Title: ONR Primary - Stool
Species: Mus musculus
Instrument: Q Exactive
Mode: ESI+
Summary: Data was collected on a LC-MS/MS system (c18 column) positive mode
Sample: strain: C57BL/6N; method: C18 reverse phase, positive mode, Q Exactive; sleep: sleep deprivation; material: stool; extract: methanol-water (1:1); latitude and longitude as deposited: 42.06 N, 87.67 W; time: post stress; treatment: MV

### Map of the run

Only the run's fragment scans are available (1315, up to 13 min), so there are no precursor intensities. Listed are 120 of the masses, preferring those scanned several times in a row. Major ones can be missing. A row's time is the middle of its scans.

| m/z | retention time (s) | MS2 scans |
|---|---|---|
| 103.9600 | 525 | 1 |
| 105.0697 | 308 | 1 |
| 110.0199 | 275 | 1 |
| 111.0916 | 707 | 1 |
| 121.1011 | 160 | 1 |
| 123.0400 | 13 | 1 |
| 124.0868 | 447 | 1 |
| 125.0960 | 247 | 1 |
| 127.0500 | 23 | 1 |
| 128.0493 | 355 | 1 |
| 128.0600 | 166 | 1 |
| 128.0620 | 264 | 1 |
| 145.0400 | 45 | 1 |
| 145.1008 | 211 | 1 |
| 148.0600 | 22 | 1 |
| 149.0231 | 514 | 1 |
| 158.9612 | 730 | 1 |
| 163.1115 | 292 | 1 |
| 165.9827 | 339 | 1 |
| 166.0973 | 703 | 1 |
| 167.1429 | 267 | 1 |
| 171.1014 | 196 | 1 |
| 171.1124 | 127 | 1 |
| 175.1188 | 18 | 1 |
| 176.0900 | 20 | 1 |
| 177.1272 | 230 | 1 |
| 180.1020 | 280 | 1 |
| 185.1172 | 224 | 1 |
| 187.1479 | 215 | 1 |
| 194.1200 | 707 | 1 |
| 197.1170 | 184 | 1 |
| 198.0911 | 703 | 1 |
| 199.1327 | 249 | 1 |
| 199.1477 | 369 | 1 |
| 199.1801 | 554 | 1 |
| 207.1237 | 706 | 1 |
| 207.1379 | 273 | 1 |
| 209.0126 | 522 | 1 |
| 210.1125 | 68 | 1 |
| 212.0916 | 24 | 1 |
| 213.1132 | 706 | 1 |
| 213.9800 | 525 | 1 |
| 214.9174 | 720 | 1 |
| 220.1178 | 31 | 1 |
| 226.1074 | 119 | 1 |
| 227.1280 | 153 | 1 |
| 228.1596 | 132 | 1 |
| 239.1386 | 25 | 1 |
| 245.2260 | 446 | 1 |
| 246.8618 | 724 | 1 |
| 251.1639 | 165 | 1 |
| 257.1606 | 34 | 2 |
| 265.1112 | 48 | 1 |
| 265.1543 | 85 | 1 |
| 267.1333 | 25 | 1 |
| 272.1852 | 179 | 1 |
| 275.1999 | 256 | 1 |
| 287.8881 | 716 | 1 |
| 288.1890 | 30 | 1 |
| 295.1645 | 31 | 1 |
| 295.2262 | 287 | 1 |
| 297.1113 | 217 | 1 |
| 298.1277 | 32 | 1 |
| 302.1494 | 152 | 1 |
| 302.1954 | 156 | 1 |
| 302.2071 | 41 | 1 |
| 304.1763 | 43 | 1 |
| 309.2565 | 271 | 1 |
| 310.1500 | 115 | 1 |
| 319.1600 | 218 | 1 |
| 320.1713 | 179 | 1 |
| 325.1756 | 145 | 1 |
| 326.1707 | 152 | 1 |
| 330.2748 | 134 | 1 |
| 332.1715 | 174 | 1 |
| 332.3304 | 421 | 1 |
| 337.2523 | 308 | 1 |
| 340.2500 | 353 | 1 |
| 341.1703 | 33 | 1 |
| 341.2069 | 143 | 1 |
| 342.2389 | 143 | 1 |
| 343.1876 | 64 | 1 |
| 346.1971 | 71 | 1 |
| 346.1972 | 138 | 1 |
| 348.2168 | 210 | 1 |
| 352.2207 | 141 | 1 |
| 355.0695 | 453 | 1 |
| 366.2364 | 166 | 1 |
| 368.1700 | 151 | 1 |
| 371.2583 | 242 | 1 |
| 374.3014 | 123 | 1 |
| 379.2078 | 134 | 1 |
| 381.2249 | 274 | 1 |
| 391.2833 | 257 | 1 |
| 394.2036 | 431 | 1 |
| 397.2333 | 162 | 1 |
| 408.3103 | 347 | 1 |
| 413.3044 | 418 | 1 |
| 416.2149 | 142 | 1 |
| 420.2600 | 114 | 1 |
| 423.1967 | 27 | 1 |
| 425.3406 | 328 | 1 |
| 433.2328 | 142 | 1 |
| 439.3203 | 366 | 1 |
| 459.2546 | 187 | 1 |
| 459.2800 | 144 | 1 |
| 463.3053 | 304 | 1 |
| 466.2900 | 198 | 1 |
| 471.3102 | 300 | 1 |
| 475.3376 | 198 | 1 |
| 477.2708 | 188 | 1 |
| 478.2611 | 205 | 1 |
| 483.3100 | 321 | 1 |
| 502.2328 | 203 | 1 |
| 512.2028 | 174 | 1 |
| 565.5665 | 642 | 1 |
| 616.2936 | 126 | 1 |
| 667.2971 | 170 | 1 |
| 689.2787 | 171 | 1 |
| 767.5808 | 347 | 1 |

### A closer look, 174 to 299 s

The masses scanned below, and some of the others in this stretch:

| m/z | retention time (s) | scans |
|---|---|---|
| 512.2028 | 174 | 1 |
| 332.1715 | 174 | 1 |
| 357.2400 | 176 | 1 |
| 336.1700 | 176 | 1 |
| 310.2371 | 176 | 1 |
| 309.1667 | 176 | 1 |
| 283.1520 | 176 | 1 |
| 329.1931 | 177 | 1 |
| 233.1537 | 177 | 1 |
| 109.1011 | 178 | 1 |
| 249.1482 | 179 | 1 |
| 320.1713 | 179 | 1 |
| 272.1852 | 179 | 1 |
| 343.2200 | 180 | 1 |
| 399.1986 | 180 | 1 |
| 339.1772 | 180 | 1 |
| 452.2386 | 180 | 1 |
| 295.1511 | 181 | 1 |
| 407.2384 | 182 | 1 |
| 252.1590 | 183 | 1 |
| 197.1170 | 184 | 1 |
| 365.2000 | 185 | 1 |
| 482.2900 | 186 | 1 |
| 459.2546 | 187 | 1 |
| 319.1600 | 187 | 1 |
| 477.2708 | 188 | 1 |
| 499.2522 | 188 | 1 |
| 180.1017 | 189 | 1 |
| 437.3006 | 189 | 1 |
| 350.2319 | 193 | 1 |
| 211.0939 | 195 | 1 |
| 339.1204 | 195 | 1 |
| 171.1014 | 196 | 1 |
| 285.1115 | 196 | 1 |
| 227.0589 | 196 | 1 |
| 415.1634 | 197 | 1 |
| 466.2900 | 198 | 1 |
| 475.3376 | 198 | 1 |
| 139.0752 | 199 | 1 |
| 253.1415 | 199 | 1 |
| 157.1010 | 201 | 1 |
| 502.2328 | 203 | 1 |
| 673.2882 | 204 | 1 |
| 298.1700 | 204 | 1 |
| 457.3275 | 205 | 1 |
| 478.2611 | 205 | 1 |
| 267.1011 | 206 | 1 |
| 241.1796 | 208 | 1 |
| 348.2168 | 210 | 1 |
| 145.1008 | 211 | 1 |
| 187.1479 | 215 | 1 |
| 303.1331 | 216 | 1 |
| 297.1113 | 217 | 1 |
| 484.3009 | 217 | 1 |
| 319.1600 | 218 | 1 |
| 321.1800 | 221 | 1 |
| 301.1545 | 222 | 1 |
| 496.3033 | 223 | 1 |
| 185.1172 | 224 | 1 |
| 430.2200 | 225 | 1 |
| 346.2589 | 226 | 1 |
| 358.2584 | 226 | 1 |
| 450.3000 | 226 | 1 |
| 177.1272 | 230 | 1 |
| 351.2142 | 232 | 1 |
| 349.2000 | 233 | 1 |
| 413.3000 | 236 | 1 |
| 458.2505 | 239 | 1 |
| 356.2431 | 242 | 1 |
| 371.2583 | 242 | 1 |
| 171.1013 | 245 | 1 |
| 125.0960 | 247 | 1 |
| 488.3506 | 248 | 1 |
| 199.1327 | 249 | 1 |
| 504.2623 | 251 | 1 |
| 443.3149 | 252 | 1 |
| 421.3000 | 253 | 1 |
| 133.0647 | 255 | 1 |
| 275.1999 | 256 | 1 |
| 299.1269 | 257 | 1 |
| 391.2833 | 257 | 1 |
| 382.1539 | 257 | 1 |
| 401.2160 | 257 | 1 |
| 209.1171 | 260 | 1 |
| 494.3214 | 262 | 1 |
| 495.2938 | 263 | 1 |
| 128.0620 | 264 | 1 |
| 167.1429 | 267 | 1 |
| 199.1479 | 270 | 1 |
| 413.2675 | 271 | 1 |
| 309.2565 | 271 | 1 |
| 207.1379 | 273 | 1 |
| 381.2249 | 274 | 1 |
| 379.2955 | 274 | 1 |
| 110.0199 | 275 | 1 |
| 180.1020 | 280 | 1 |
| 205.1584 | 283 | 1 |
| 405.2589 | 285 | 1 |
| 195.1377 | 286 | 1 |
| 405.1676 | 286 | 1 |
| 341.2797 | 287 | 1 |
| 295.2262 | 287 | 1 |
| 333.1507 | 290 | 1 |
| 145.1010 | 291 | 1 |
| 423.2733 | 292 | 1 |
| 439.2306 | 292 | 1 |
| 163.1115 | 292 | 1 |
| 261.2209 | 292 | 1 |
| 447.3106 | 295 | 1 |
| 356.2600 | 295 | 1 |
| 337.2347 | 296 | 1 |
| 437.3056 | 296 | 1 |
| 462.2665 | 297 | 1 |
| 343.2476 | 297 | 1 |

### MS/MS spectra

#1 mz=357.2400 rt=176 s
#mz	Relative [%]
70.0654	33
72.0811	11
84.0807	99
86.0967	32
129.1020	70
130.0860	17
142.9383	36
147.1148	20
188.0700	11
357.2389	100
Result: Small ions: 130.0860 C6H12NO2+, 129.1020 C6H13N2O+, 86.0967 C5H12N+, 84.0807 C5H10N+, 72.0811 C4H10N+, 70.0654 C4H8N+.

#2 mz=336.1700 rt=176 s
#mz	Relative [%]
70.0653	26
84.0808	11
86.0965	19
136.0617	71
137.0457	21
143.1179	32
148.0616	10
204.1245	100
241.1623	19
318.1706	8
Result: Small ions: 148.0616 C6H6N5+, 143.1179 C7H15N2O+, 136.0617 C5H6N5+, 86.0965 C5H12N+, 84.0808 C5H10N+, 70.0653 C4H8N+. Candidate ion formulas, none certain: C12H26N5O4S+ 0.22.

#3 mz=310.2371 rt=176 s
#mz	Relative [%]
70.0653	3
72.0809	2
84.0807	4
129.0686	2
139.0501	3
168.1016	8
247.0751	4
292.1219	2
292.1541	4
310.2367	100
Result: Ion C18H32NO3+, likely [M+H]+ of C18H31NO3; structure open. Estimated probability 0.76.
Peak formulas, by exact mass:
- 70.0653 C4H8N+
- 72.0809 C4H10N+
- 84.0807 C5H10N+
- 168.1016 C9H14NO2+
- 310.2367 precursor

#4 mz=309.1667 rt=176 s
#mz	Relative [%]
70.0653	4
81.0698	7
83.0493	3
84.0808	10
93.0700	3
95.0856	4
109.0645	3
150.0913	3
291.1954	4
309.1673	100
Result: Small ions: 150.0913 C9H12NO+, 95.0856 C7H11+, 93.0700 C7H9+, 84.0808 C5H10N+, 83.0493 C5H7O+, 81.0698 C6H9+, 70.0653 C4H8N+.

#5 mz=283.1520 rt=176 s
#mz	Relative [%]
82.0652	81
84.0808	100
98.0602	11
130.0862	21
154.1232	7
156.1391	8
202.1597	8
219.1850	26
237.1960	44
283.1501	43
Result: Small ions: 154.1232 C9H16NO+, 130.0862 C6H12NO2+, 98.0602 C5H8NO+, 84.0808 C5H10N+, 82.0652 C5H8N+.

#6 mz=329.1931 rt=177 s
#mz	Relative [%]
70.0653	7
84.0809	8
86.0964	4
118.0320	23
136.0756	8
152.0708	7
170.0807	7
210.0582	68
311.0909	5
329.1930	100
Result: Small ions: 152.0708 C8H10NO2+, 136.0756 C8H10NO+, 86.0964 C5H12N+, 84.0809 C5H10N+, 70.0653 C4H8N+.

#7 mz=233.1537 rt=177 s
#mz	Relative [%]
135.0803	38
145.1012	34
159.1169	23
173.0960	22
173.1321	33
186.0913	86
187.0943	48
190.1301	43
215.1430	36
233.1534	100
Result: Precursor loses H2O to 215.1430, C2H4O2 to 173.1321. Small ions: 173.1321 C13H17+, 159.1169 C12H15+, 145.1012 C11H13+, 135.0803 C9H11O+.

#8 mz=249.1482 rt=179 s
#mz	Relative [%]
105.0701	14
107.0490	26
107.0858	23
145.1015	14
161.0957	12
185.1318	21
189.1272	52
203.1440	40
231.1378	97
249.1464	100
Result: Precursor loses H2O to 231.1378, CH2O2 to 203.1440, C2H4O2 to 189.1272, CH2O2 + H2O to 185.1318. Small ions: 145.1015 C11H13+, 107.0858 C8H11+, 107.0490 C7H7O+, 105.0701 C8H9+.

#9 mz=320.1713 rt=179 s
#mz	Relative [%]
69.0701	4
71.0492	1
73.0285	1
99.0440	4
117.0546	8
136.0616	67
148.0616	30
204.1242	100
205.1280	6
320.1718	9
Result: Ion C15H22N5O3+, likely [M+H]+ of C15H21N5O3; structure open. Estimated probability 0.99.
Peak formulas, by exact mass:
- 117.0546 C5H9O3+
- 136.0616 C5H6N5+
- 148.0616 C6H6N5+
- 204.1242 C10H14N5+
- 320.1718 precursor

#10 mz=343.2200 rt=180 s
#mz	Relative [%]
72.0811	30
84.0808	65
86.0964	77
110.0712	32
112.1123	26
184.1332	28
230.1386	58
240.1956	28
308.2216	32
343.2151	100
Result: Small ions: 112.1123 C7H14N+, 110.0712 C5H8N3+, 86.0964 C5H12N+, 84.0808 C5H10N+, 72.0811 C4H10N+.

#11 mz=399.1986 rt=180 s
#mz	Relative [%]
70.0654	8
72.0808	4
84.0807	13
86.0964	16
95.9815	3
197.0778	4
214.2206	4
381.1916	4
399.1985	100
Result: Small ions: 86.0964 C5H12N+, 84.0807 C5H10N+, 72.0808 C4H10N+, 70.0654 C4H8N+.

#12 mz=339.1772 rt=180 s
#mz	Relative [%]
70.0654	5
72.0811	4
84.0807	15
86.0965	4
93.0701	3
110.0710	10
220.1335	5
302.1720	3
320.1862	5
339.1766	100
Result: Small ions: 110.0710 C5H8N3+, 93.0701 C7H9+, 86.0965 C5H12N+, 84.0807 C5H10N+, 72.0811 C4H10N+, 70.0654 C4H8N+. Candidate ion formulas, none certain: C14H23N6O4+ 0.12.

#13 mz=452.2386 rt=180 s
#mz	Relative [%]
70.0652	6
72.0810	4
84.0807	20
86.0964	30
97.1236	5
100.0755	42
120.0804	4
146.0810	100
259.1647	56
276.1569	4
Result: Ion C22H34N3O7+, likely [M+H]+ of C22H33N3O7; structure open. Estimated probability 0.88. Class: Carboxylic acids and derivatives.
Peak formulas, by exact mass:
- 70.0652 C4H8N+
- 72.0810 C4H10N+
- 84.0807 C5H10N+
- 86.0964 C5H12N+
- 100.0755 C5H10NO+
- 120.0804 C8H10N+
- 146.0810 C6H12NO3+
- 259.1647 C12H23N2O4+

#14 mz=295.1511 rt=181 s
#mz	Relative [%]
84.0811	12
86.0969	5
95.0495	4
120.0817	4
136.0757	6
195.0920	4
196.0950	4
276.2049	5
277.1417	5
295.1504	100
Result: Precursor loses H2O to 277.1417. Small ions: 136.0757 C8H10NO+, 95.0495 C6H7O+, 86.0969 C5H12N+, 84.0811 C5H10N+.

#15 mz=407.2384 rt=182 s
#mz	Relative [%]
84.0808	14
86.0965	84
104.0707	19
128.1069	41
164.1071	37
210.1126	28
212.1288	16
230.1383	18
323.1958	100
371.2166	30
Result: Ion formula probably C18H35N2O8+. Estimated probability 0.54.
Peak formulas, by exact mass:
- 84.0808 C5H10N+
- 86.0965 C5H12N+
- 104.0707 C4H10NO2+
- 128.1069 C7H14NO+
- 164.1071 C10H14NO+
- 210.1126 C11H16NO3+
- 212.1288 C11H18NO3+
- 230.1383 C11H20NO4+
- 323.1958 C17H27N2O4+
- 371.2166 C18H31N2O6+ (2 H2O lost)

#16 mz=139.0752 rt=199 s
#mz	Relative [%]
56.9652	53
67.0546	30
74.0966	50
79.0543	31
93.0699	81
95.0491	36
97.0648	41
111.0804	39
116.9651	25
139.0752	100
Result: Composition C8H11O2+; not identified further. Estimated probability 1.00.
Peak formulas, by exact mass:
- 67.0546 C5H7+ (C3H4O2 lost)
- 79.0543 C6H7+ (C2H4O2 lost)
- 93.0699 C7H9+ (CH2O2 lost)
- 95.0491 C6H7O+ (C2H4O lost)
- 97.0648 C6H9O+ (C2H2O lost)
- 111.0804 C7H11O+ (CO lost)
- 139.0752 precursor

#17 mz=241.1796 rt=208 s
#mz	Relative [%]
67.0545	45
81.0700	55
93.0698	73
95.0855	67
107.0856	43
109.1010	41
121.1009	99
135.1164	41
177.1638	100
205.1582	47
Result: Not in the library, but it fragments like 2-(7-hydroxy-6-methyloctyl)-2H-furan-5-one (CC(O)C(C)CCCCCC1C=CC(=O)O1) offset by +14.0157 = +CH2. Ion C14H25O3+, neutral C14H24O3. The link is tentative.
Peak formulas, by exact mass:
- 67.0545 C5H7+
- 81.0700 C6H9+
- 93.0698 C7H9+
- 95.0855 C7H11+
- 107.0856 C8H11+
- 109.1010 C8H13+
- 121.1009 C9H13+
- 135.1164 C10H15+
- 177.1638 C13H21+ (CH2O2 + H2O lost)
- 205.1582 C14H21O+ (2 H2O lost)

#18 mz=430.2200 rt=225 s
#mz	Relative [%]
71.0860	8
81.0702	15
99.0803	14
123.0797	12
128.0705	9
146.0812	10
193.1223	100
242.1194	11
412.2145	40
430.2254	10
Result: Small ions: 146.0812 C6H12NO3+, 128.0705 C6H10NO2+, 99.0803 C6H11O+, 81.0702 C6H9+, 71.0860 C5H11+.

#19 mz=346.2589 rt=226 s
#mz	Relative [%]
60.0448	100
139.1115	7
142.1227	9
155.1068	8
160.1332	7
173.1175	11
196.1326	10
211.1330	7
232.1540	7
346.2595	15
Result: Level 4: C18H35NO5 | [M+H]+.
Peak formulas, by exact mass:
- 60.0448 C2H6NO+
- 139.1115 C9H15O+
- 142.1227 C8H16NO+
- 155.1068 C9H15O2+
- 160.1332 C8H18NO2+
- 173.1175 C9H17O3+
- 232.1540 C11H22NO4+
- 346.2595 precursor

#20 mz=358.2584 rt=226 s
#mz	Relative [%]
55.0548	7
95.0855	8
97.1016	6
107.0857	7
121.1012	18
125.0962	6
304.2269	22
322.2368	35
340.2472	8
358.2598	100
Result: Composition C19H36NO5+; not identified further. Estimated probability 0.99.
Peak formulas, by exact mass:
- 55.0548 C4H7+
- 95.0855 C7H11+
- 97.1016 C7H13+
- 107.0857 C8H11+
- 121.1012 C9H13+
- 125.0962 C8H13O+
- 304.2269 C19H30NO2+ (3 H2O lost)
- 322.2368 C19H32NO3+ (2 H2O lost)
- 340.2472 C19H34NO4+ (H2O lost)
- 358.2598 precursor

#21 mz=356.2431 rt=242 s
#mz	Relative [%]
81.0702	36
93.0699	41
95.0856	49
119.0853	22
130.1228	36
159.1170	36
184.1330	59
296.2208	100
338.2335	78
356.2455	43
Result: Composition C19H34NO5+; not identified further. Estimated probability 0.92.
Peak formulas, by exact mass:
- 81.0702 C6H9+
- 93.0699 C7H9+
- 95.0856 C7H11+
- 119.0853 C9H11+
- 130.1228 C7H16NO+
- 159.1170 C12H15+
- 184.1330 C10H18NO2+
- 296.2208 C17H30NO3+ (C2H4O2 lost)
- 338.2335 C19H32NO4+ (H2O lost)
- 356.2455 precursor

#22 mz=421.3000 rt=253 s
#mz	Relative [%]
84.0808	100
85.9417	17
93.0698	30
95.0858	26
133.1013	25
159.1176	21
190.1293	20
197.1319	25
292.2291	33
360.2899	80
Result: Small ions: 133.1013 C10H13+, 95.0858 C7H11+, 93.0698 C7H9+, 84.0808 C5H10N+.

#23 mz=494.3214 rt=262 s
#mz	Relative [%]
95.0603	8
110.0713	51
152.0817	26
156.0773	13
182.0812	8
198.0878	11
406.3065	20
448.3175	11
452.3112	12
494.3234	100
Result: Ion C26H44N3O6+, likely [M+H]+ of C26H43N3O6; structure open. Estimated probability 0.93. Class: Carboxylic acids and derivatives.
Possible structures for C26H43N3O6 [M+H]+ (probability):
- CC(=O)N(C(=O)CCCCCCCCCCCCCCCCC(=O)O)C(Cc1cnc[nH]1)C(=O)O (in silico) (17%)
- other (83%)
Peak formulas, by exact mass:
- 95.0603 C5H7N2+
- 110.0713 C5H8N3+
- 152.0817 C7H10N3O+
- 156.0773 C6H10N3O2+
- 182.0812 C9H12NO3+
- 198.0878 C8H12N3O3+
- 406.3065 C23H40N3O3+ (C3H4O3 lost)
- 448.3175 C25H42N3O4+ (CH2O2 lost)
- 452.3112 C24H42N3O5+ (C2H2O lost)
- 494.3234 precursor

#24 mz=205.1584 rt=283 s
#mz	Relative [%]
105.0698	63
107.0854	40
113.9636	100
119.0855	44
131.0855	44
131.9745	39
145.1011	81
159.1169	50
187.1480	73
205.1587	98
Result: Composition C14H21O+; not identified further. Estimated probability 1.00.
Peak formulas, by exact mass:
- 105.0698 C8H9+
- 107.0854 C8H11+ (C6H10O lost)
- 119.0855 C9H11+ (C5H10O lost)
- 131.0855 C10H11+ (C4H10O lost)
- 145.1011 C11H13+ (C3H8O lost)
- 159.1169 C12H15+ (C2H6O lost)
- 187.1480 C14H19+ (H2O lost)
- 205.1587 precursor

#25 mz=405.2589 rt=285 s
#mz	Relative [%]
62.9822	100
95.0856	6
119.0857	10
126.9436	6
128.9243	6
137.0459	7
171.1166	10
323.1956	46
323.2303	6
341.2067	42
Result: Ion formula probably C22H38NaO5+. A better scan would help confirm this.

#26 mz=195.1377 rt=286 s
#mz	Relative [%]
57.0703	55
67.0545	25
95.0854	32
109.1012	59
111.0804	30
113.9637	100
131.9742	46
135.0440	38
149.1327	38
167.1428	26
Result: Ion C12H19O2+, likely [M+H]+ of C12H18O2; structure open. Estimated probability 0.73.
Peak formulas, by exact mass:
- 57.0703 C4H9+
- 67.0545 C5H7+
- 95.0854 C7H11+
- 109.1012 C8H13+ (C4H6O2 lost)
- 111.0804 C7H11O+ (C5H8O lost)
- 149.1327 C11H17+ (CH2O2 lost)
- 167.1428 C11H19O+ (CO lost)

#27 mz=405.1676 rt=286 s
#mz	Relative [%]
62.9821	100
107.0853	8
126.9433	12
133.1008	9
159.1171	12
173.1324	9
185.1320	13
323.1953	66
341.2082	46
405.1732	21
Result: Small ions: 173.1324 C13H17+, 159.1171 C12H15+, 133.1008 C10H13+, 107.0853 C8H11+.

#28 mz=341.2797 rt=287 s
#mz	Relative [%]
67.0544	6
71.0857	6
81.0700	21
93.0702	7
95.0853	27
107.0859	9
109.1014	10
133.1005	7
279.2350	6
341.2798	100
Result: Ion formula probably C19H37N2O3+. Estimated probability 0.86.
Peak formulas, by exact mass:
- 67.0544 C5H7+
- 71.0857 C5H11+
- 81.0700 C6H9+
- 93.0702 C7H9+
- 95.0853 C7H11+
- 107.0859 C8H11+
- 109.1014 C8H13+
- 133.1005 C10H13+
- 341.2798 precursor

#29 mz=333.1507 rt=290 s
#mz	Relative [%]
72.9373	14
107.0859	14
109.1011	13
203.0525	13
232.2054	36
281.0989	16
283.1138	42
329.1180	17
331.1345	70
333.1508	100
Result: Small ions: 109.1011 C8H13+, 107.0859 C8H11+.

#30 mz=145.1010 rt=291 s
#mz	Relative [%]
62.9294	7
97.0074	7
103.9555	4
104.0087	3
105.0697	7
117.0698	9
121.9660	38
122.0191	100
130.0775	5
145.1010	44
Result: Composition C11H13+; not identified further. A better scan would help confirm this. Some main peaks are unassigned, so the spectrum may be mixed.

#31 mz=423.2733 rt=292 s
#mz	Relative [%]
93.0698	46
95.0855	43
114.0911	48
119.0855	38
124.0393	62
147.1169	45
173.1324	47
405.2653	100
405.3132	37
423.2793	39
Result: Small ions: 173.1324 C13H17+, 147.1169 C11H15+, 124.0393 C6H6NO2+, 119.0855 C9H11+, 114.0911 C6H12NO+, 95.0855 C7H11+, 93.0698 C7H9+. Candidate ion formulas, none certain: C25H35N4O2+ 0.09.

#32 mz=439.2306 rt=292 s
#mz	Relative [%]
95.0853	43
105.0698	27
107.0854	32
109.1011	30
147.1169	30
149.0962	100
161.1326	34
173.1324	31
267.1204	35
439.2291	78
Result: Small ions: 173.1324 C13H17+, 161.1326 C12H17+, 149.0962 C10H13O+, 147.1169 C11H15+, 109.1011 C8H13+, 107.0854 C8H11+, 105.0698 C8H9+, 95.0853 C7H11+.

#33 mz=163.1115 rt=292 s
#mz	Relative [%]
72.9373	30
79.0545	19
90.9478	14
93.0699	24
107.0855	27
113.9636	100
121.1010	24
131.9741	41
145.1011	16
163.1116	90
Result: Ion formula probably C11H15O+.

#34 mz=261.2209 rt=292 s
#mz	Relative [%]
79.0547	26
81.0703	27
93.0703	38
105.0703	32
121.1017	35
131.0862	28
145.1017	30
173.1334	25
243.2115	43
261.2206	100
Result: Tentatively the lipid FA 18:3 (C18H30O2, [M+H-H2O]+). Estimated probability 0.53.
Peak formulas, by exact mass:
- 79.0547 C6H7+
- 81.0703 C6H9+
- 93.0703 C7H9+
- 105.0703 C8H9+
- 121.1017 C9H13+
- 131.0862 C10H11+
- 145.1017 C11H13+
- 243.2115 C18H27+ (H2O lost)
- 261.2206 precursor

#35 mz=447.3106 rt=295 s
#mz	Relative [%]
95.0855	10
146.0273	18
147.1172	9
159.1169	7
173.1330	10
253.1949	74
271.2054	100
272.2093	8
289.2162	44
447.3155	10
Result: Ion C27H43O5+, likely [M+H]+ of C27H42O5; structure open. Estimated probability 0.86.
Peak formulas, by exact mass:
- 95.0855 C7H11+
- 147.1172 C11H15+
- 159.1169 C12H15+
- 173.1330 C13H17+
- 253.1949 C19H25+
- 271.2054 C19H27O+
- 289.2162 C19H29O2+
- 447.3155 precursor

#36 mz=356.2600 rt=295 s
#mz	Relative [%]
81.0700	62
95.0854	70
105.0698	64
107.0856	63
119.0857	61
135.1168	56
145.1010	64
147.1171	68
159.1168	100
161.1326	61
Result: Small ions: 161.1326 C12H17+, 159.1168 C12H15+, 147.1171 C11H15+, 145.1010 C11H13+, 135.1168 C10H15+, 119.0857 C9H11+, 107.0856 C8H11+, 105.0698 C8H9+, 95.0854 C7H11+, 81.0700 C6H9+. Candidate ion formulas, none certain: C20H38NO2S+ 0.10.

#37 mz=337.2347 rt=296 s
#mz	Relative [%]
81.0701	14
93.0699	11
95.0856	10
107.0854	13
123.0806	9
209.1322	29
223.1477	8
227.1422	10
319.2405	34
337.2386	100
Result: Small ions: 123.0806 C8H11O+, 107.0854 C8H11+, 95.0856 C7H11+, 93.0699 C7H9+, 81.0701 C6H9+.

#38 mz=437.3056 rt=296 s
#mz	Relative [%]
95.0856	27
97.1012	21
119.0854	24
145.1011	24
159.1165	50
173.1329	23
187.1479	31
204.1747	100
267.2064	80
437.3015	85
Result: Small ions: 173.1329 C13H17+, 159.1165 C12H15+, 145.1011 C11H13+, 119.0854 C9H11+, 97.1012 C7H13+, 95.0856 C7H11+.

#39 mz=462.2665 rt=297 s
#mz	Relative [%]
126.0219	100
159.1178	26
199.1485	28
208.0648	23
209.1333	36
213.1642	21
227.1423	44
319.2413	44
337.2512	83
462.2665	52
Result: Ion formula probably C26H40NO4S+. Estimated probability 0.64.
Peak formulas, by exact mass:
- 126.0219 C2H8NO3S+
- 199.1485 C15H19+
- 209.1333 C16H17+
- 213.1642 C16H21+
- 227.1423 C16H19O+
- 319.2413 C24H31+
- 337.2512 C24H33O+
- 462.2665 precursor

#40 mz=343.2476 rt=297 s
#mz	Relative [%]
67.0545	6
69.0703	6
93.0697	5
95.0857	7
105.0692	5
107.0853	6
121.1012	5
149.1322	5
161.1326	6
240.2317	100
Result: Composition C19H35O5+; not identified further. A better scan would help confirm this.

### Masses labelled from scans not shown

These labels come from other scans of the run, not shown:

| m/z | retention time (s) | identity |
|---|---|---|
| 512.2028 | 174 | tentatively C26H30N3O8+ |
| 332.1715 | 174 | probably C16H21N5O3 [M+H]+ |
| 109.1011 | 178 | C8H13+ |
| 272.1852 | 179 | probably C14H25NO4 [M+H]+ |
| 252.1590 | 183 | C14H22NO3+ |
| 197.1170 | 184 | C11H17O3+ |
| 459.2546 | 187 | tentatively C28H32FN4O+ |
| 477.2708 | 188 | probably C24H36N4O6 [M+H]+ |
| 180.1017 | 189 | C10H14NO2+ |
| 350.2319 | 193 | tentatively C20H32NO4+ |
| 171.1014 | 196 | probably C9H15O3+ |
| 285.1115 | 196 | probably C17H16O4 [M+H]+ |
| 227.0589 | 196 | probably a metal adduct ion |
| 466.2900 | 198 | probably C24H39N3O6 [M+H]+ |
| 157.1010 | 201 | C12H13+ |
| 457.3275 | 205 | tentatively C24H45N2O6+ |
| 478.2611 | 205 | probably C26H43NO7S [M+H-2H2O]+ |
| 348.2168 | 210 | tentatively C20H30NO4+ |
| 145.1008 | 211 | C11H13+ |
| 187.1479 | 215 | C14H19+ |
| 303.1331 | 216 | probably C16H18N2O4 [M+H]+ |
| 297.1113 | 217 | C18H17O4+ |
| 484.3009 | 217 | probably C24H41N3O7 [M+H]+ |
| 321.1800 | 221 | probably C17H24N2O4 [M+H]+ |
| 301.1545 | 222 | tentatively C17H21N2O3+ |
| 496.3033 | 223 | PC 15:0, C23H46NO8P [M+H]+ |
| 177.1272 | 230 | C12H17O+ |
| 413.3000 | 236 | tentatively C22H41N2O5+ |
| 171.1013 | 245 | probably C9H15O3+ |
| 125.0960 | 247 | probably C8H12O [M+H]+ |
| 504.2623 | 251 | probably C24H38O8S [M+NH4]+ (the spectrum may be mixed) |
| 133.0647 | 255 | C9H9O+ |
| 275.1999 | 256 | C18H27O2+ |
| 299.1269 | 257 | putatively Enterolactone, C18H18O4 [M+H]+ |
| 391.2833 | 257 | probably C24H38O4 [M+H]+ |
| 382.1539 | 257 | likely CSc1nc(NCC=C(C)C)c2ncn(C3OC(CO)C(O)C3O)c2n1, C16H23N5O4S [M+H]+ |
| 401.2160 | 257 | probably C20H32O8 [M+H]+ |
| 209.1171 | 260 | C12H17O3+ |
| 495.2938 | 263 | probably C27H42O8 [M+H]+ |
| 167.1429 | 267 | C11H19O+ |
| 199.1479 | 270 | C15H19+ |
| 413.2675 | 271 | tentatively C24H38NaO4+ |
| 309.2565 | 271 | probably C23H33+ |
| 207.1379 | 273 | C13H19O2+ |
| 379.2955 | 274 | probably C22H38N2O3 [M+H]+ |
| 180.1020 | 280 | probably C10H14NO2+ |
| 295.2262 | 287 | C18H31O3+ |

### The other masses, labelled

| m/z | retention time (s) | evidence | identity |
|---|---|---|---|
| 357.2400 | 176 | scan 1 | unassigned |
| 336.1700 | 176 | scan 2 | unassigned |
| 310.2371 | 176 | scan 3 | probably C18H31NO3 [M+H]+ |
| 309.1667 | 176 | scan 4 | unassigned |
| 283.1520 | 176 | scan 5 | unassigned |
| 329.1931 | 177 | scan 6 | unassigned |
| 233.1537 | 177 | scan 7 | unassigned |
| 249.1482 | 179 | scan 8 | unassigned |
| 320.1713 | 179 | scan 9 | probably C15H21N5O3 [M+H]+ |
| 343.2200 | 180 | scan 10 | unassigned |
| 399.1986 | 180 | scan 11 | unassigned |
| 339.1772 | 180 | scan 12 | unassigned |
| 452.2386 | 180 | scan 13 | probably C22H33N3O7 [M+H]+ |
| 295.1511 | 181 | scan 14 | unassigned |
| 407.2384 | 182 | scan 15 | tentatively C18H35N2O8+ |
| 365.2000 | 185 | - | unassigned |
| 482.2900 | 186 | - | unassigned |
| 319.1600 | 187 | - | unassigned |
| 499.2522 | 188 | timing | probably [M+Na]+ of the molecule that gives 477.2708 (C24H36N4O6) |
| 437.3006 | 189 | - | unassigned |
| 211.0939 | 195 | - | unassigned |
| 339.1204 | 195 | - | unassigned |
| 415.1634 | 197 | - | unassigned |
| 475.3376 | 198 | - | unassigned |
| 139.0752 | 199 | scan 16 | C8H11O2+ |
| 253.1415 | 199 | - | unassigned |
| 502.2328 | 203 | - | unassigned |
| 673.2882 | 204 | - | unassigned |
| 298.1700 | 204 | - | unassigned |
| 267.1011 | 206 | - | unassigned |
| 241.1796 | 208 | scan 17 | C14H25O3+ |
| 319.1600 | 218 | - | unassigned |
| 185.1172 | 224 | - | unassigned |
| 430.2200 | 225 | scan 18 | unassigned |
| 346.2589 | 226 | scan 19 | probably C18H35NO5 [M+H]+ |
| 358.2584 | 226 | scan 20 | C19H36NO5+ |
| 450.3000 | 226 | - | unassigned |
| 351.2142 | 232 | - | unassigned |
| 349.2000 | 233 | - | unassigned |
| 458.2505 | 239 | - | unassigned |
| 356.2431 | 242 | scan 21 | C19H34NO5+ |
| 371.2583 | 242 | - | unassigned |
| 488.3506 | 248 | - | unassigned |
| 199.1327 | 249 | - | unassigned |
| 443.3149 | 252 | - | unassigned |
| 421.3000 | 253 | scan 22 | unassigned |
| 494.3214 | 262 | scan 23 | probably C26H43N3O6 [M+H]+ |
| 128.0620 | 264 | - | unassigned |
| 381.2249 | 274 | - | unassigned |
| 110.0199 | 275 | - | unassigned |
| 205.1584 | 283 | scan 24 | C14H21O+ |
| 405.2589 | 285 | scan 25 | tentatively C22H38NaO5+ |
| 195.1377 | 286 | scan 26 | probably C12H18O2 [M+H]+ |
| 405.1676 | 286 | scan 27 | unassigned |
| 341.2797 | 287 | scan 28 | tentatively C19H37N2O3+ |
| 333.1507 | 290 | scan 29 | unassigned |
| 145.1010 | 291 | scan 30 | probably C11H13+ (the spectrum may be mixed) |
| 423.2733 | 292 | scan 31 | unassigned |
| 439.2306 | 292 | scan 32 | unassigned |
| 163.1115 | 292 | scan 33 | tentatively C11H15O+ |
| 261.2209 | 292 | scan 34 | tentatively FA 18:3, C18H30O2 [M+H-H2O]+ |
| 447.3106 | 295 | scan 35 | probably C27H42O5 [M+H]+ |
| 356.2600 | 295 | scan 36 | unassigned |
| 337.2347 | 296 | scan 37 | unassigned |
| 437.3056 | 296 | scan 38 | unassigned |
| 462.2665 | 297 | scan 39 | tentatively C26H40NO4S+ |
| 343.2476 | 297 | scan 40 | probably C19H35O5+ |

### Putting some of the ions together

- At 188 s, 2 masses probably come from one molecule, C24H36N4O6: 477.2708 [M+H]+ and 499.2522 [M+Na]+.